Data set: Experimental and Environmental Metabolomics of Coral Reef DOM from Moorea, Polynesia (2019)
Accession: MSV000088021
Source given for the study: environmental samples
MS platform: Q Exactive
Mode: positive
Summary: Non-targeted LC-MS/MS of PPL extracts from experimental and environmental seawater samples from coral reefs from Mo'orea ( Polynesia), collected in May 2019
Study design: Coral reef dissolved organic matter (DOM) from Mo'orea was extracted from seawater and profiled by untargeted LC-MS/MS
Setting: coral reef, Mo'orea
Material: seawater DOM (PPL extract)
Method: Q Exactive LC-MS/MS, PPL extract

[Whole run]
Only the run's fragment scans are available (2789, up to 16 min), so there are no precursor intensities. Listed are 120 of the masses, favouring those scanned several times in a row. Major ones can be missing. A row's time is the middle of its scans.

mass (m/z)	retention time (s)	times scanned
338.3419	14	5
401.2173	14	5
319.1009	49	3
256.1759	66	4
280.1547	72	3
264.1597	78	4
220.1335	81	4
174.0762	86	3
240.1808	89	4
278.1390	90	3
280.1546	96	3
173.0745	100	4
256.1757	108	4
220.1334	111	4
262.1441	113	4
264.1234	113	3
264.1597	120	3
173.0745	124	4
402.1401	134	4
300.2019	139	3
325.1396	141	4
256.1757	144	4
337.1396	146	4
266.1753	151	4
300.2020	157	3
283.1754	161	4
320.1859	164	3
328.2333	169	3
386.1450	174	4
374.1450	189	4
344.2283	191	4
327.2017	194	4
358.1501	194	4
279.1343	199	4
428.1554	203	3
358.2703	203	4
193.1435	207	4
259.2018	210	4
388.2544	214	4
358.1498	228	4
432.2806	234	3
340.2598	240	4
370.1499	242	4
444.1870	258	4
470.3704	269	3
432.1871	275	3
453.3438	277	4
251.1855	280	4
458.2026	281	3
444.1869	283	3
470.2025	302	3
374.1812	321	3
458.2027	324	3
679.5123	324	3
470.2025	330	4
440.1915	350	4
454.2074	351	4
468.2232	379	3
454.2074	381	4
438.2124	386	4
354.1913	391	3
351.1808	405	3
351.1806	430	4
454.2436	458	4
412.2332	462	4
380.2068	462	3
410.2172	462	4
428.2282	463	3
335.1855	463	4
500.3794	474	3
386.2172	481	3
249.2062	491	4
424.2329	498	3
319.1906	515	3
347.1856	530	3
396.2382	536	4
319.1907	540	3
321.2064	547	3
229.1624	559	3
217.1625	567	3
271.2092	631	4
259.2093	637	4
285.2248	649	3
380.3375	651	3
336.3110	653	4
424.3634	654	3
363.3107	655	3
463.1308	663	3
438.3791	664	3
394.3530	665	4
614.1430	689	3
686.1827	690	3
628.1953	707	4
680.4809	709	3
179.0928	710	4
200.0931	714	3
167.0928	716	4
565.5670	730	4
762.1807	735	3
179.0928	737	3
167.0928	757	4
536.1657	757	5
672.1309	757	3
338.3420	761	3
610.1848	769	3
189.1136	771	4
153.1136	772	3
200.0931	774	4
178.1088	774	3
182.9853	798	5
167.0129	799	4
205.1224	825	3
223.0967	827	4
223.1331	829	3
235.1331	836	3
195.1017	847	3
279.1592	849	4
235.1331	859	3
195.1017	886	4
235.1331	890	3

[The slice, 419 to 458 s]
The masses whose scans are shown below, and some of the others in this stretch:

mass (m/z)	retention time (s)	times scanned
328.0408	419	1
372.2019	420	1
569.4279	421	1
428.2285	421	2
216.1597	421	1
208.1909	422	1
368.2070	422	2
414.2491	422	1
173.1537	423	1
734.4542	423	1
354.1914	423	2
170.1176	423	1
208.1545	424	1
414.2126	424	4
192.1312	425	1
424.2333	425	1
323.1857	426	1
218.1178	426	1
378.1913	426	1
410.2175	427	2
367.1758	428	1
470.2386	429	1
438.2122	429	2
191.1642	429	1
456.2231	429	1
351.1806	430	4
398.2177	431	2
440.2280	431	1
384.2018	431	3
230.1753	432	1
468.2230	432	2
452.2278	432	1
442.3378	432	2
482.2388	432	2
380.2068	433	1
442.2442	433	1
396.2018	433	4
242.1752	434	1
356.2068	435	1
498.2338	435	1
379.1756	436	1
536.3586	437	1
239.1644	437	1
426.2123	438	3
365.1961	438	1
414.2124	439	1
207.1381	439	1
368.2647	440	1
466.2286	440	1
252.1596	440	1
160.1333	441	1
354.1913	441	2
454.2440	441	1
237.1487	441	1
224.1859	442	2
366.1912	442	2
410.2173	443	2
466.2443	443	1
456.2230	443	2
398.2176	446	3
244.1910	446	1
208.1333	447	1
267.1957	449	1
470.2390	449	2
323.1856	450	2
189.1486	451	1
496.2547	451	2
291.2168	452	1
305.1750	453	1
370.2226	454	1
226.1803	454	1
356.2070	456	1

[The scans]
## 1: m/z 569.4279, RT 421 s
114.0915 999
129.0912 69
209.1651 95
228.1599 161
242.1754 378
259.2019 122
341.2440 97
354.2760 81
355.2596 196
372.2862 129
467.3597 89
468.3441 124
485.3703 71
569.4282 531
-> Ion C30H57N4O6+, likely [M+H]+ of C30H56N4O6; structure open. Estimated probability 0.99. Likely class: Fatty Acyls.
Peaks:
  569.4282 C30H57N4O6+ precursor
  485.3703 C25H49N4O5+ (C5H8O lost)
  468.3441 C25H46N3O5+
  467.3597 C25H47N4O4+
  372.2862 C19H38N3O4+
  355.2596 C19H35N2O4+
  354.2760 C19H36N3O3+
  341.2440 C18H33N2O4+
  259.2019 C13H27N2O3+
  242.1754 C13H24NO3+
  228.1599 C12H22NO3+
  209.1651 C12H21N2O+
  129.0912 C7H13O2+
  114.0915 C6H12NO+
Ranked candidates for C30H56N4O6 [M+H]+:
  CCCCC(=O)NCCCCCC(=O)NCCCCCC(=O)NCCCCCC(=O)NCCCCCC(=O)OC (in silico) 0.14
  none of these 0.86

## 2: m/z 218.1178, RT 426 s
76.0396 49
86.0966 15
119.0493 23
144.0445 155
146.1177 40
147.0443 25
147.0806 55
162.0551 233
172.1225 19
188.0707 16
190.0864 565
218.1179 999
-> Ion C13H16NO2+, likely [M+H]+ of C13H15NO2; structure open. Estimated probability 0.88.
Peaks:
  218.1179 C13H16NO2+ precursor
  190.0864 C11H12NO2+ (C2H4 lost)
  162.0551 C9H8NO2+ (C4H8 lost)
  147.0806 C10H11O+ (C3H5NO lost)
  147.0443 C9H7O2+ (C4H9N lost)
  144.0445 C9H6NO+ (C4H10O lost)
  119.0493 C8H7O+ (C5H9NO lost)
  76.0396 C2H6NO2+
Ranked candidates for C13H15NO2 [M+H]+:
  2,4-diethoxyquinoline, CCOc1cc(OCC)c2ccccc2n1 0.22
  none of these 0.78

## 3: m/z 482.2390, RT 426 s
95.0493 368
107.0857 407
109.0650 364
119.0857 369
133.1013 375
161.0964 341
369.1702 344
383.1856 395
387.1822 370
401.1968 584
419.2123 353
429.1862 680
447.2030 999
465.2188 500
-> Ion formula C24H36NO9+; adduct and structure open. Estimated probability 1.00.
Peaks:
  447.2030 C24H31O8+ (H2O + NH3 lost)
  401.1968 C23H29O6+
  383.1856 C23H27O5+
  369.1702 C22H25O5+
  161.0964 C11H13O+
  133.1013 C10H13+
  119.0857 C9H11+
  109.0650 C7H9O+
  107.0857 C8H11+
  95.0493 C6H7O+

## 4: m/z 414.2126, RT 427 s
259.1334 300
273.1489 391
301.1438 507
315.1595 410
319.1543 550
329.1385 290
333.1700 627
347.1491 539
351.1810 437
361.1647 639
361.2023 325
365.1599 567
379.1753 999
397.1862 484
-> Ion C20H32NO8+, likely [M+NH4]+ of C20H28O8; structure open. Estimated probability 0.99.
Peaks:
  397.1862 C20H29O8+ (NH3 lost)
  379.1753 C20H27O7+ (H2O + NH3 lost)
  365.1599 C19H25O7+
  361.1647 C20H25O6+ (2 H2O + NH3 lost)
  351.1810 C19H27O6+ (CH5NO2 lost)
  347.1491 C19H23O6+
  333.1700 C19H25O5+
  329.1385 C19H21O5+
  319.1543 C18H23O5+
  315.1595 C19H23O4+
  301.1438 C18H21O4+
  273.1489 C17H21O3+

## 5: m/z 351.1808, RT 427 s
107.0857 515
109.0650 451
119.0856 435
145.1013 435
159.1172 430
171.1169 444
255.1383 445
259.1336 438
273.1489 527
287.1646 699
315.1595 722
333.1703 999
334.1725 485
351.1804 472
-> Ion formula C19H27O6+; adduct and structure open. Estimated probability 1.00.
Peaks:
  351.1804 C19H27O6+ precursor
  333.1703 C19H25O5+ (H2O lost)
  315.1595 C19H23O4+ (2 H2O lost)
  287.1646 C18H23O3+ (CH2O2 + H2O lost)
  273.1489 C17H21O3+ (C2H6O3 lost)
  259.1336 C16H19O3+ (C3H8O3 lost)
  255.1383 C17H19O2+
  171.1169 C13H15+
  159.1172 C12H15+
  145.1013 C11H13+
  119.0856 C9H11+
  109.0650 C7H9O+
  107.0857 C8H11+

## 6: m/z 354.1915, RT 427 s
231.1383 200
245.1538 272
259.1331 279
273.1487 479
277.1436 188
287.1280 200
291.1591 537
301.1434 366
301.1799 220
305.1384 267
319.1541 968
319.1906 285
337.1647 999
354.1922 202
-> Ion C18H28NO6+, likely [M+NH4]+ of C18H24O6; structure open. Estimated probability 0.97.
Peaks:
  354.1922 C18H28NO6+ precursor
  337.1647 C18H25O6+ (NH3 lost)
  319.1541 C18H23O5+ (H2O + NH3 lost)
  305.1384 C17H21O5+
  301.1434 C18H21O4+ (2 H2O + NH3 lost)
  291.1591 C17H23O4+ (CH5NO2 lost)
  287.1280 C17H19O4+
  277.1436 C16H21O4+ (C2H7NO2 lost)
  273.1487 C17H21O3+
  259.1331 C16H19O3+
  245.1538 C16H21O2+
  231.1383 C15H19O2+

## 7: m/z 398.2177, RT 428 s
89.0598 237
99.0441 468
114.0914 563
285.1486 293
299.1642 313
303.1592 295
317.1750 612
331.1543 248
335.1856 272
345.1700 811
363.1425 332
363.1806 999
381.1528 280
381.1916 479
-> Ion formula C20H32NO7+; adduct and structure open. Estimated probability 1.00.
Peaks:
  381.1916 C20H29O7+ (NH3 lost)
  363.1806 C20H27O6+ (H2O + NH3 lost)
  345.1700 C20H25O5+ (2 H2O + NH3 lost)
  335.1856 C19H27O5+ (CH5NO2 lost)
  331.1543 C19H23O5+
  317.1750 C19H25O4+
  303.1592 C18H23O4+
  299.1642 C19H23O3+
  285.1486 C18H21O3+
  99.0441 C5H7O2+
  89.0598 C4H9O2+

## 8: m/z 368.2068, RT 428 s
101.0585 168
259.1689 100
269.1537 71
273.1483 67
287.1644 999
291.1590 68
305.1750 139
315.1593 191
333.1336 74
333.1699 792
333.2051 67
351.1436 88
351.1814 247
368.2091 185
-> Ion C19H30NO6+, likely [M+NH4]+ of C19H26O6; structure open. Estimated probability 0.97.
Peaks:
  368.2091 C19H30NO6+ precursor
  351.1814 C19H27O6+ (NH3 lost)
  333.1699 C19H25O5+ (H2O + NH3 lost)
  315.1593 C19H23O4+ (2 H2O + NH3 lost)
  305.1750 C18H25O4+ (CH5NO2 lost)
  291.1590 C17H23O4+ (C2H7NO2 lost)
  287.1644 C18H23O3+
  273.1483 C17H21O3+
  269.1537 C18H21O2+
  259.1689 C17H23O2+

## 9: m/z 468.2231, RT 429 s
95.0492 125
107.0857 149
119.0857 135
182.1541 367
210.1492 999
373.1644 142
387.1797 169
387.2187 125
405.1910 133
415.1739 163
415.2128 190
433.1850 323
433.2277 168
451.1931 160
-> Ion formula C23H34NO9+; adduct and structure open. Estimated probability 1.00.
Peaks:
  433.1850 C23H29O8+ (H2O + NH3 lost)
  405.1910 C22H29O7+ (CH5NO2 lost)
  387.1797 C22H27O6+
  373.1644 C21H25O6+
  210.1492 C12H20NO2+
  182.1541 C11H20NO+
  119.0857 C9H11+
  107.0857 C8H11+
  95.0492 C6H7O+

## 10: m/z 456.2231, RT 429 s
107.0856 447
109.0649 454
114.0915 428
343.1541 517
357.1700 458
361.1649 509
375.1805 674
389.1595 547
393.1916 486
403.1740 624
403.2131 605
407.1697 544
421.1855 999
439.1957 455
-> Ion formula C22H34NO9+; adduct and structure open. Estimated probability 0.99.
Peaks:
  439.1957 C22H31O9+ (NH3 lost)
  421.1855 C22H29O8+ (H2O + NH3 lost)
  407.1697 C21H27O8+
  393.1916 C21H29O7+ (CH5NO2 lost)
  389.1595 C21H25O7+
  375.1805 C21H27O6+
  361.1649 C20H25O6+
  357.1700 C21H25O5+
  343.1541 C20H23O5+
  109.0649 C7H9O+
  107.0856 C8H11+

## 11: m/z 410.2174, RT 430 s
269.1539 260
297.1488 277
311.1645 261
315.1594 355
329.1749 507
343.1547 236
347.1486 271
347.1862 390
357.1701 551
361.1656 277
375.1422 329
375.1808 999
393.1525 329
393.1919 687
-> Ion C21H32NO7+, likely [M+NH4]+ of C21H28O7; structure open. Estimated probability 0.98.
Peaks:
  393.1919 C21H29O7+ (NH3 lost)
  375.1808 C21H27O6+ (H2O + NH3 lost)
  361.1656 C20H25O6+
  357.1701 C21H25O5+ (2 H2O + NH3 lost)
  347.1862 C20H27O5+ (CH5NO2 lost)
  347.1486 C19H23O6+
  343.1547 C20H23O5+
  329.1749 C20H25O4+
  315.1594 C19H23O4+
  311.1645 C20H23O3+
  297.1488 C19H21O3+
  269.1539 C18H21O2+

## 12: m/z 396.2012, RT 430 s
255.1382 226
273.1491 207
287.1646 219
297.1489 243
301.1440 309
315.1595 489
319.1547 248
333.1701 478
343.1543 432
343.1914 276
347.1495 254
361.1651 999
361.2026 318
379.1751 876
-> Ion C20H30NO7+, likely [M+NH4]+ of C20H26O7; structure open. Estimated probability 0.97.
Peaks:
  379.1751 C20H27O7+ (NH3 lost)
  361.1651 C20H25O6+ (H2O + NH3 lost)
  347.1495 C19H23O6+
  343.1543 C20H23O5+ (2 H2O + NH3 lost)
  333.1701 C19H25O5+ (CH5NO2 lost)
  319.1547 C18H23O5+ (C2H7NO2 lost)
  315.1595 C19H23O4+
  301.1440 C18H21O4+
  297.1489 C19H21O3+
  287.1646 C18H23O3+
  273.1491 C17H21O3+
  255.1382 C17H19O2+

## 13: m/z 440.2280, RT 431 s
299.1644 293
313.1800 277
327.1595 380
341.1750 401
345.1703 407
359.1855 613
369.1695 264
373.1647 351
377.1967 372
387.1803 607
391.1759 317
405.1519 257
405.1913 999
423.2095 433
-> Ion C22H34NO8+, likely [M+NH4]+ of C22H30O8; structure open. Estimated probability 0.98.
Peaks:
  405.1913 C22H29O7+ (H2O + NH3 lost)
  391.1759 C21H27O7+
  387.1803 C22H27O6+ (2 H2O + NH3 lost)
  377.1967 C21H29O6+ (CH5NO2 lost)
  373.1647 C21H25O6+
  369.1695 C22H25O5+
  359.1855 C21H27O5+
  345.1703 C20H25O5+
  341.1750 C21H25O4+
  327.1595 C20H23O4+
  313.1800 C20H25O3+
  299.1644 C19H23O3+

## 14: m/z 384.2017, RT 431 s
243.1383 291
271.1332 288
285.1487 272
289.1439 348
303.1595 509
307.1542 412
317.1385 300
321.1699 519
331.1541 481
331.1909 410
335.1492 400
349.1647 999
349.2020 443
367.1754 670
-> Ion C19H30NO7+, likely [M+NH4]+ of C19H26O7; structure open. Estimated probability 0.97.
Peaks:
  367.1754 C19H27O7+ (NH3 lost)
  349.1647 C19H25O6+ (H2O + NH3 lost)
  335.1492 C18H23O6+
  331.1541 C19H23O5+ (2 H2O + NH3 lost)
  321.1699 C18H25O5+ (CH5NO2 lost)
  317.1385 C18H21O5+
  307.1542 C17H23O5+ (C2H7NO2 lost)
  303.1595 C18H23O4+
  289.1439 C17H21O4+
  285.1487 C18H21O3+
  271.1332 C17H19O3+
  243.1383 C16H19O2+

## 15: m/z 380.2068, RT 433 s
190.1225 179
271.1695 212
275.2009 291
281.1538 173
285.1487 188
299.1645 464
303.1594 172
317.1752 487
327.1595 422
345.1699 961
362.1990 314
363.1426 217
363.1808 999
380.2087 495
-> Ion formula C20H30NO6+; adduct and structure open. Estimated probability 1.00.
Peaks:
  380.2087 C20H30NO6+ precursor
  363.1808 C20H27O6+ (NH3 lost)
  345.1699 C20H25O5+ (H2O + NH3 lost)
  327.1595 C20H23O4+ (2 H2O + NH3 lost)
  317.1752 C19H25O4+ (CH5NO2 lost)
  303.1594 C18H23O4+ (C2H7NO2 lost)
  299.1645 C19H23O3+
  285.1487 C18H21O3+
  281.1538 C19H21O2+
  275.2009 C18H27O2+
  271.1695 C18H23O2+
  190.1225 C12H16NO+

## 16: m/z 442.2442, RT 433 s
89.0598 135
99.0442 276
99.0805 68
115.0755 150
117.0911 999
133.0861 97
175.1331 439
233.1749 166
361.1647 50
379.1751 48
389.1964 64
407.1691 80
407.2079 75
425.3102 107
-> Ion C22H36NO8+, likely [M+NH4]+ of C22H32O8; structure open. Estimated probability 0.95.
Peaks:
  407.2079 C22H31O7+ (H2O + NH3 lost)
  389.1964 C22H29O6+ (2 H2O + NH3 lost)
  379.1751 C20H27O7+
  361.1647 C20H25O6+
  233.1749 C12H25O4+
  175.1331 C9H19O3+
  133.0861 C6H13O3+
  117.0911 C6H13O2+
  115.0755 C6H11O2+
  99.0805 C6H11O+
  99.0442 C5H7O2+
  89.0598 C4H9O2+

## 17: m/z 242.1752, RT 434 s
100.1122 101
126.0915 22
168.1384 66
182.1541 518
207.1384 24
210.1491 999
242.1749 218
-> Ion formula C13H24NO3+; adduct and structure open. Estimated probability 1.00.
Peaks:
  242.1749 C13H24NO3+ precursor
  210.1491 C12H20NO2+ (CH4O lost)
  182.1541 C11H20NO+ (C2H4O2 lost)
  168.1384 C10H18NO+ (C3H6O2 lost)
  100.1122 C6H14N+

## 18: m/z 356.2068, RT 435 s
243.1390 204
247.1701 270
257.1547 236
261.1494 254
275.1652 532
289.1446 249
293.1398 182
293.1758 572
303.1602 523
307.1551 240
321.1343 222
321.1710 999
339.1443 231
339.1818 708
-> Ion C18H30NO6+, likely [M+NH4]+ of C18H26O6; structure open. Estimated probability 1.00.
Peaks:
  339.1818 C18H27O6+ (NH3 lost)
  321.1710 C18H25O5+ (H2O + NH3 lost)
  307.1551 C17H23O5+
  303.1602 C18H23O4+ (2 H2O + NH3 lost)
  293.1758 C17H25O4+ (CH5NO2 lost)
  289.1446 C17H21O4+
  275.1652 C17H23O3+
  261.1494 C16H21O3+
  257.1547 C17H21O2+
  247.1701 C16H23O2+
  243.1390 C16H19O2+

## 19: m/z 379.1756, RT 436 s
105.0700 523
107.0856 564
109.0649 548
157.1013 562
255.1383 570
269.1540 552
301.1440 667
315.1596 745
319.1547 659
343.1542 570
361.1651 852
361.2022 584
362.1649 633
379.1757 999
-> Ion formula C20H27O7+; adduct and structure open. Estimated probability 1.00.
Peaks:
  379.1757 C20H27O7+ precursor
  361.1651 C20H25O6+ (H2O lost)
  343.1542 C20H23O5+ (2 H2O lost)
  319.1547 C18H23O5+ (C2H4O2 lost)
  315.1596 C19H23O4+ (CH2O2 + H2O lost)
  301.1440 C18H21O4+ (C2H6O3 lost)
  269.1540 C18H21O2+
  255.1383 C17H19O2+
  157.1013 C12H13+
  109.0649 C7H9O+
  107.0856 C8H11+
  105.0700 C8H9+

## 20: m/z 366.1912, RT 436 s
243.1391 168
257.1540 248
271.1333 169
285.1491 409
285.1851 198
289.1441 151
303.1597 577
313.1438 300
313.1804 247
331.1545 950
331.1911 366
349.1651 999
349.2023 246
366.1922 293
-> Ion formula C19H28NO6+; adduct and structure open. Estimated probability 1.00.
Peaks:
  366.1922 C19H28NO6+ precursor
  349.1651 C19H25O6+ (NH3 lost)
  331.1545 C19H23O5+ (H2O + NH3 lost)
  313.1438 C19H21O4+ (2 H2O + NH3 lost)
  303.1597 C18H23O4+ (CH5NO2 lost)
  289.1441 C17H21O4+ (C2H7NO2 lost)
  285.1491 C18H21O3+
  271.1333 C17H19O3+
  257.1540 C17H21O2+
  243.1391 C16H19O2+

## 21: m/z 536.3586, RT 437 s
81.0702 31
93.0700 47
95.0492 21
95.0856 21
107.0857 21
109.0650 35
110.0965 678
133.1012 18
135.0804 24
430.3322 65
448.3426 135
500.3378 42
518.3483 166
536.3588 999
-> Ion formula C30H50NO7+; adduct and structure open. Estimated probability 0.99.
Peaks:
  536.3588 C30H50NO7+ precursor
  518.3483 C30H48NO6+ (H2O lost)
  500.3378 C30H46NO5+ (2 H2O lost)
  448.3426 C27H46NO4+ (C3H4O3 lost)
  430.3322 C27H44NO3+
  110.0965 C7H12N+
  109.0650 C7H9O+
  93.0700 C7H9+
  81.0702 C6H9+

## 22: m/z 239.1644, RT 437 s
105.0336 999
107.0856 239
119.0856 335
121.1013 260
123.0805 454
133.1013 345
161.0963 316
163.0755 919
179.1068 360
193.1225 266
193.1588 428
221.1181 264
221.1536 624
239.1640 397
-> Ion C14H23O3+, likely [M+H]+ of C14H22O3; structure open. Estimated probability 0.87.
Peaks:
  239.1640 C14H23O3+ precursor
  221.1536 C14H21O2+ (H2O lost)
  193.1588 C13H21O+ (CH2O2 lost)
  193.1225 C12H17O2+ (C2H6O lost)
  179.1068 C11H15O2+ (C3H8O lost)
  161.0963 C11H13O+
  133.1013 C10H13+
  123.0805 C8H11O+
  121.1013 C9H13+
  119.0856 C9H11+
  107.0856 C8H11+
  105.0336 C7H5O+

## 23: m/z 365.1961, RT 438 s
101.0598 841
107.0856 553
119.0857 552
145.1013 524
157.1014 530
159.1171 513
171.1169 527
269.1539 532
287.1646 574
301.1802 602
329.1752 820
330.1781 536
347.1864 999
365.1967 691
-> Ion C20H29O6+, likely [M+H]+ of C20H28O6; structure open. Estimated probability 0.83.
Peaks:
  365.1967 C20H29O6+ precursor
  347.1864 C20H27O5+ (H2O lost)
  329.1752 C20H25O4+ (2 H2O lost)
  301.1802 C19H25O3+ (CH2O2 + H2O lost)
  287.1646 C18H23O3+ (C2H6O3 lost)
  269.1539 C18H21O2+
  171.1169 C13H15+
  159.1171 C12H15+
  157.1014 C12H13+
  145.1013 C11H13+
  119.0857 C9H11+
  107.0856 C8H11+
  101.0598 C5H9O2+

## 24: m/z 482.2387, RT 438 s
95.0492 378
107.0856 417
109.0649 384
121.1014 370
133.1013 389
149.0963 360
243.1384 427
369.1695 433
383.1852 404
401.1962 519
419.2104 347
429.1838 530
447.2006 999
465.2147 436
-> Ion C24H36NO9+, likely [M+NH4]+ of C24H32O9; structure open. Estimated probability 0.96.
Peaks:
  447.2006 C24H31O8+ (H2O + NH3 lost)
  401.1962 C23H29O6+
  383.1852 C23H27O5+
  369.1695 C22H25O5+
  243.1384 C16H19O2+
  149.0963 C10H13O+
  133.1013 C10H13+
  121.1014 C9H13+
  109.0649 C7H9O+
  107.0856 C8H11+
  95.0492 C6H7O+

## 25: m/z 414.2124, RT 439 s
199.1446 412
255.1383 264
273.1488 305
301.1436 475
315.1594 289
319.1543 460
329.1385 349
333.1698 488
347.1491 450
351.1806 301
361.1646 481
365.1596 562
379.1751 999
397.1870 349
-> Ion C20H32NO8+, likely [M+NH4]+ of C20H28O8; structure open. Estimated probability 0.98.
Peaks:
  397.1870 C20H29O8+ (NH3 lost)
  379.1751 C20H27O7+ (H2O + NH3 lost)
  365.1596 C19H25O7+
  361.1646 C20H25O6+ (2 H2O + NH3 lost)
  351.1806 C19H27O6+ (CH5NO2 lost)
  347.1491 C19H23O6+
  333.1698 C19H25O5+
  329.1385 C19H21O5+
  319.1543 C18H23O5+
  315.1594 C19H23O4+
  301.1436 C18H21O4+
  273.1488 C17H21O3+
  255.1383 C17H19O2+

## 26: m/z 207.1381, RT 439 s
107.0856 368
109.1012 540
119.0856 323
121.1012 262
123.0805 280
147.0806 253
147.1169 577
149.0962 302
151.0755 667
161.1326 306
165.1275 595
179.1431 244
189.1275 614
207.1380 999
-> Ion formula C13H19O2+; adduct and structure open. Estimated probability 1.00.
Peaks:
  207.1380 C13H19O2+ precursor
  189.1275 C13H17O+ (H2O lost)
  179.1431 C12H19O+ (CO lost)
  165.1275 C11H17O+ (C2H2O lost)
  161.1326 C12H17+ (CH2O2 lost)
  151.0755 C9H11O2+ (C4H8 lost)
  149.0962 C10H13O+ (C3H6O lost)
  147.1169 C11H15+ (C2H4O2 lost)
  147.0806 C10H11O+ (C3H8O lost)
  123.0805 C8H11O+ (C5H8O lost)
  121.1012 C9H13+ (C4H6O2 lost)
  119.0856 C9H11+ (C4H8O2 lost)
  109.1012 C8H13+ (C5H6O2 lost)
  107.0856 C8H11+

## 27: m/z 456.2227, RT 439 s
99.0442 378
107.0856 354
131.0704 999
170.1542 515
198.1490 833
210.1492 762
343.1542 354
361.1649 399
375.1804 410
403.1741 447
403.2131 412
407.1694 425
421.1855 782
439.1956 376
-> Ion formula C22H34NO9+; adduct and structure open. Estimated probability 0.99.
Peaks:
  439.1956 C22H31O9+ (NH3 lost)
  421.1855 C22H29O8+ (H2O + NH3 lost)
  407.1694 C21H27O8+
  375.1804 C21H27O6+
  361.1649 C20H25O6+
  343.1542 C20H23O5+
  210.1492 C12H20NO2+
  198.1490 C11H20NO2+
  170.1542 C10H20NO+
  131.0704 C6H11O3+
  107.0856 C8H11+
  99.0442 C5H7O2+

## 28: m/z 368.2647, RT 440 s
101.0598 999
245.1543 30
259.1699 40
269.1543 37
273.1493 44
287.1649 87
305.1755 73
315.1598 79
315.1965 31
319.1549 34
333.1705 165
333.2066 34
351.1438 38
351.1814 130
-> Ion C17H38NO7+, likely [M+NH4]+ of C17H34O7; structure open. Estimated probability 0.91.
Peaks:
  101.0598 C5H9O2+

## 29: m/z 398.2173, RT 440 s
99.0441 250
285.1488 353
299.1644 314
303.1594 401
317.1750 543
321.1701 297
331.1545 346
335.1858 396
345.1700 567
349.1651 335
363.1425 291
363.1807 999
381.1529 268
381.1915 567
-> Ion C20H32NO7+, likely [M+NH4]+ of C20H28O7; structure open. Estimated probability 0.95.
Peaks:
  381.1915 C20H29O7+ (NH3 lost)
  363.1807 C20H27O6+ (H2O + NH3 lost)
  349.1651 C19H25O6+
  345.1700 C20H25O5+ (2 H2O + NH3 lost)
  335.1858 C19H27O5+ (CH5NO2 lost)
  331.1545 C19H23O5+
  321.1701 C18H25O5+ (C2H7NO2 lost)
  317.1750 C19H25O4+
  303.1594 C18H23O4+
  299.1644 C19H23O3+
  285.1488 C18H21O3+
  99.0441 C5H7O2+

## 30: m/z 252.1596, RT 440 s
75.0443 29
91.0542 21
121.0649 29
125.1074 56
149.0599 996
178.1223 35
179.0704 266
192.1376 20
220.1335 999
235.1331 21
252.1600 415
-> Ion C14H22NO3+, likely [M+H]+ of C14H21NO3; structure open. Estimated probability 1.00.
Peaks:
  252.1600 C14H22NO3+ precursor
  220.1335 C13H18NO2+ (CH4O lost)
  179.0704 C10H11O3+ (C4H11N lost)
  149.0599 C9H9O2+
Ranked candidates for C14H21NO3 [M+H]+:
  CCN(CC)C(=O)c1cccc(C(OC)OC)c1 (in silico) 0.14
  N,N-diethyl-4-methoxy-3-(methoxymethyl)benzamide, CCN(CC)C(=O)c1ccc(OC)c(COC)c1 0.04
  none of these 0.82

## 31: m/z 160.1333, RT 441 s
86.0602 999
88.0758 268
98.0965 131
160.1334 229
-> Ion formula C8H18NO2+; adduct and structure open. Estimated probability 1.00.
Peaks:
  160.1334 C8H18NO2+ precursor
  98.0965 C6H12N+ (C2H6O2 lost)
  88.0758 C4H10NO+ (C4H8O lost)
  86.0602 C4H8NO+ (C4H10O lost)

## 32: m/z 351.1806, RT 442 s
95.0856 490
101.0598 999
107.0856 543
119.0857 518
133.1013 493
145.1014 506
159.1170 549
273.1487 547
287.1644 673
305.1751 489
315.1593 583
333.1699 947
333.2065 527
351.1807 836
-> Ion formula C19H27O6+; adduct and structure open. Estimated probability 1.00.
Peaks:
  351.1807 C19H27O6+ precursor
  333.1699 C19H25O5+ (H2O lost)
  315.1593 C19H23O4+ (2 H2O lost)
  305.1751 C18H25O4+ (CH2O2 lost)
  287.1644 C18H23O3+ (CH2O2 + H2O lost)
  273.1487 C17H21O3+ (C2H6O3 lost)
  159.1170 C12H15+
  145.1014 C11H13+
  133.1013 C10H13+
  119.0857 C9H11+
  107.0856 C8H11+
  101.0598 C5H9O2+
  95.0856 C7H11+

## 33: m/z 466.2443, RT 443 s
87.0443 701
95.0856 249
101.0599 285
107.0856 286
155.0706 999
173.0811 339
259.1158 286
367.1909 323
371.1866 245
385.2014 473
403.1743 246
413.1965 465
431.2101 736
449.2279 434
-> Ion C24H36NO8+, likely [M+NH4]+ of C24H32O8; structure open. Estimated probability 0.92.
Peaks:
  413.1965 C24H29O6+ (2 H2O + NH3 lost)
  403.1743 C22H27O7+
  385.2014 C23H29O5+
  371.1866 C22H27O5+
  367.1909 C23H27O4+
  173.0811 C8H13O4+
  155.0706 C8H11O3+
  107.0856 C8H11+
  101.0599 C5H9O2+
  95.0856 C7H11+
  87.0443 C4H7O2+

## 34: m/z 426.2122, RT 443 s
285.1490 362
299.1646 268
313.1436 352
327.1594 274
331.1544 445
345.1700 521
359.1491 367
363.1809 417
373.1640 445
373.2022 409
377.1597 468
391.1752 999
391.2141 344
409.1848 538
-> Ion C21H32NO8+, likely [M+NH4]+ of C21H28O8; structure open. Estimated probability 0.99.
Peaks:
  409.1848 C21H29O8+ (NH3 lost)
  391.1752 C21H27O7+ (H2O + NH3 lost)
  377.1597 C20H25O7+
  373.1640 C21H25O6+ (2 H2O + NH3 lost)
  363.1809 C20H27O6+ (CH5NO2 lost)
  359.1491 C20H23O6+
  345.1700 C20H25O5+
  331.1544 C19H23O5+
  327.1594 C20H23O4+
  313.1436 C19H21O4+
  299.1646 C19H23O3+
  285.1490 C18H21O3+

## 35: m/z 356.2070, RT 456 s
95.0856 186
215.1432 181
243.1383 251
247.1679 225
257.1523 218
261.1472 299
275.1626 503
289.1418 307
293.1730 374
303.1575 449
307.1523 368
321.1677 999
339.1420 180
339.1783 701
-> Ion formula C18H30NO6+; adduct and structure open. A better scan would help confirm this.

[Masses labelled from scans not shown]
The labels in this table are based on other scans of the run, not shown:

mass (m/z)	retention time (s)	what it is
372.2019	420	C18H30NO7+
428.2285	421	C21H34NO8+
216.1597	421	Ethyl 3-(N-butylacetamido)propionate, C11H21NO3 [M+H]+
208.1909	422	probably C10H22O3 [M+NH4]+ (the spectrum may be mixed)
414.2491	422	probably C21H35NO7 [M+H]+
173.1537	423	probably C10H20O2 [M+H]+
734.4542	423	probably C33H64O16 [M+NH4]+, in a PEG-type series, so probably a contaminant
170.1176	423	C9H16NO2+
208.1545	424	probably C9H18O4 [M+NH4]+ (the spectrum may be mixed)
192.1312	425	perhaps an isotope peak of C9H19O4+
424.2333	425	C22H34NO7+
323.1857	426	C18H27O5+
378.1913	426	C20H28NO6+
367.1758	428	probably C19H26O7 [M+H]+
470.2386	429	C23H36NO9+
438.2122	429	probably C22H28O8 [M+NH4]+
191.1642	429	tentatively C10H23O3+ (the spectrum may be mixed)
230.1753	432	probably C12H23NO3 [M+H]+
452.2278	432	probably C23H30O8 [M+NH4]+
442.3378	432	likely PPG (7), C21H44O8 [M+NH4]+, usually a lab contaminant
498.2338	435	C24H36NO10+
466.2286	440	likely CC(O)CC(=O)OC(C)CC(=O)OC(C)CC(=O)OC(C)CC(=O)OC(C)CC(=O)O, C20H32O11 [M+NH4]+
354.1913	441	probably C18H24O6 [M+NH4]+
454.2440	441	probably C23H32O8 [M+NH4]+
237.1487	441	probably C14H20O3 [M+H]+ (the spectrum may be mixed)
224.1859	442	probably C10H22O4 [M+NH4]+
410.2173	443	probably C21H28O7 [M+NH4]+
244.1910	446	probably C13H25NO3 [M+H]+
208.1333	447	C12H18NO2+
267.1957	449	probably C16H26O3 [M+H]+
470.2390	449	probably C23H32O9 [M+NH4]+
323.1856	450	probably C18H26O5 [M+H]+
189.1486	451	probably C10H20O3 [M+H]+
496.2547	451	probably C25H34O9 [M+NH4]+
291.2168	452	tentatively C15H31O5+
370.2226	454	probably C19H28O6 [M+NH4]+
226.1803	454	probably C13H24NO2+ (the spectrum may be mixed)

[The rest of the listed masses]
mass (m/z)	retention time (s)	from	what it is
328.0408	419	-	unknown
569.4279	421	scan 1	probably C30H56N4O6 [M+H]+
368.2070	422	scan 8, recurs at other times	probably C19H26O6 [M+NH4]+ (perhaps background, or a peak's tail)
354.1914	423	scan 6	probably C18H24O6 [M+NH4]+
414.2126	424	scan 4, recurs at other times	probably C20H28O8 [M+NH4]+ (perhaps background, or a peak's tail)
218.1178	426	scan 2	probably C13H15NO2 [M+H]+
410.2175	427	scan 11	probably C21H28O7 [M+NH4]+
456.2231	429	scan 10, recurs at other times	C22H34NO9+ (perhaps background, or a peak's tail)
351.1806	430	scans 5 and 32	C19H27O6+
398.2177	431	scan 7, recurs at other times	C20H32NO7+ (perhaps background, or a peak's tail)
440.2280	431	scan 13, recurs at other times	probably C22H30O8 [M+NH4]+ (perhaps background, or a peak's tail)
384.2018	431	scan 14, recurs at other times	probably C19H26O7 [M+NH4]+ (perhaps background, or a peak's tail)
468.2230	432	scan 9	C23H34NO9+
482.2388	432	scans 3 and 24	probably C24H32O9 [M+NH4]+
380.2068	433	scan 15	C20H30NO6+
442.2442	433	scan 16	probably C22H32O8 [M+NH4]+
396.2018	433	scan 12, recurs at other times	probably C20H26O7 [M+NH4]+ (perhaps background, or a peak's tail)
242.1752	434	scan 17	C13H24NO3+
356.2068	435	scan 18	probably C18H26O6 [M+NH4]+
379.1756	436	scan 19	C20H27O7+
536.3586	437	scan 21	C30H50NO7+
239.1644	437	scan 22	probably C14H22O3 [M+H]+
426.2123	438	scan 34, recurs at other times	probably C21H28O8 [M+NH4]+ (perhaps background, or a peak's tail)
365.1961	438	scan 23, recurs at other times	probably C20H28O6 [M+H]+ (perhaps background, or a peak's tail)
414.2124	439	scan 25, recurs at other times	probably C20H28O8 [M+NH4]+ (perhaps background, or a peak's tail)
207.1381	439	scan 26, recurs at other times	C13H19O2+ (perhaps background, or a peak's tail)
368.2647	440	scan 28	probably C17H34O7 [M+NH4]+
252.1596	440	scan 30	probably C14H21NO3 [M+H]+
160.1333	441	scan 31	C8H18NO2+
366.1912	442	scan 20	C19H28NO6+
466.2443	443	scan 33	probably C24H32O8 [M+NH4]+
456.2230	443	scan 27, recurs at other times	C22H34NO9+ (perhaps background, or a peak's tail)
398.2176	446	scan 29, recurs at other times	probably C20H28O7 [M+NH4]+ (perhaps background, or a peak's tail)
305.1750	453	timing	probably [M+H-H2O]+ of the molecule that gives 323.1856 (C18H26O5)
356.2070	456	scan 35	probably C18H30NO6+

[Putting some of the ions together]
- At 450 s, 2 masses probably come from one molecule, C18H26O5: 323.1856 [M+H]+ and 305.1750 [M+H-H2O]+.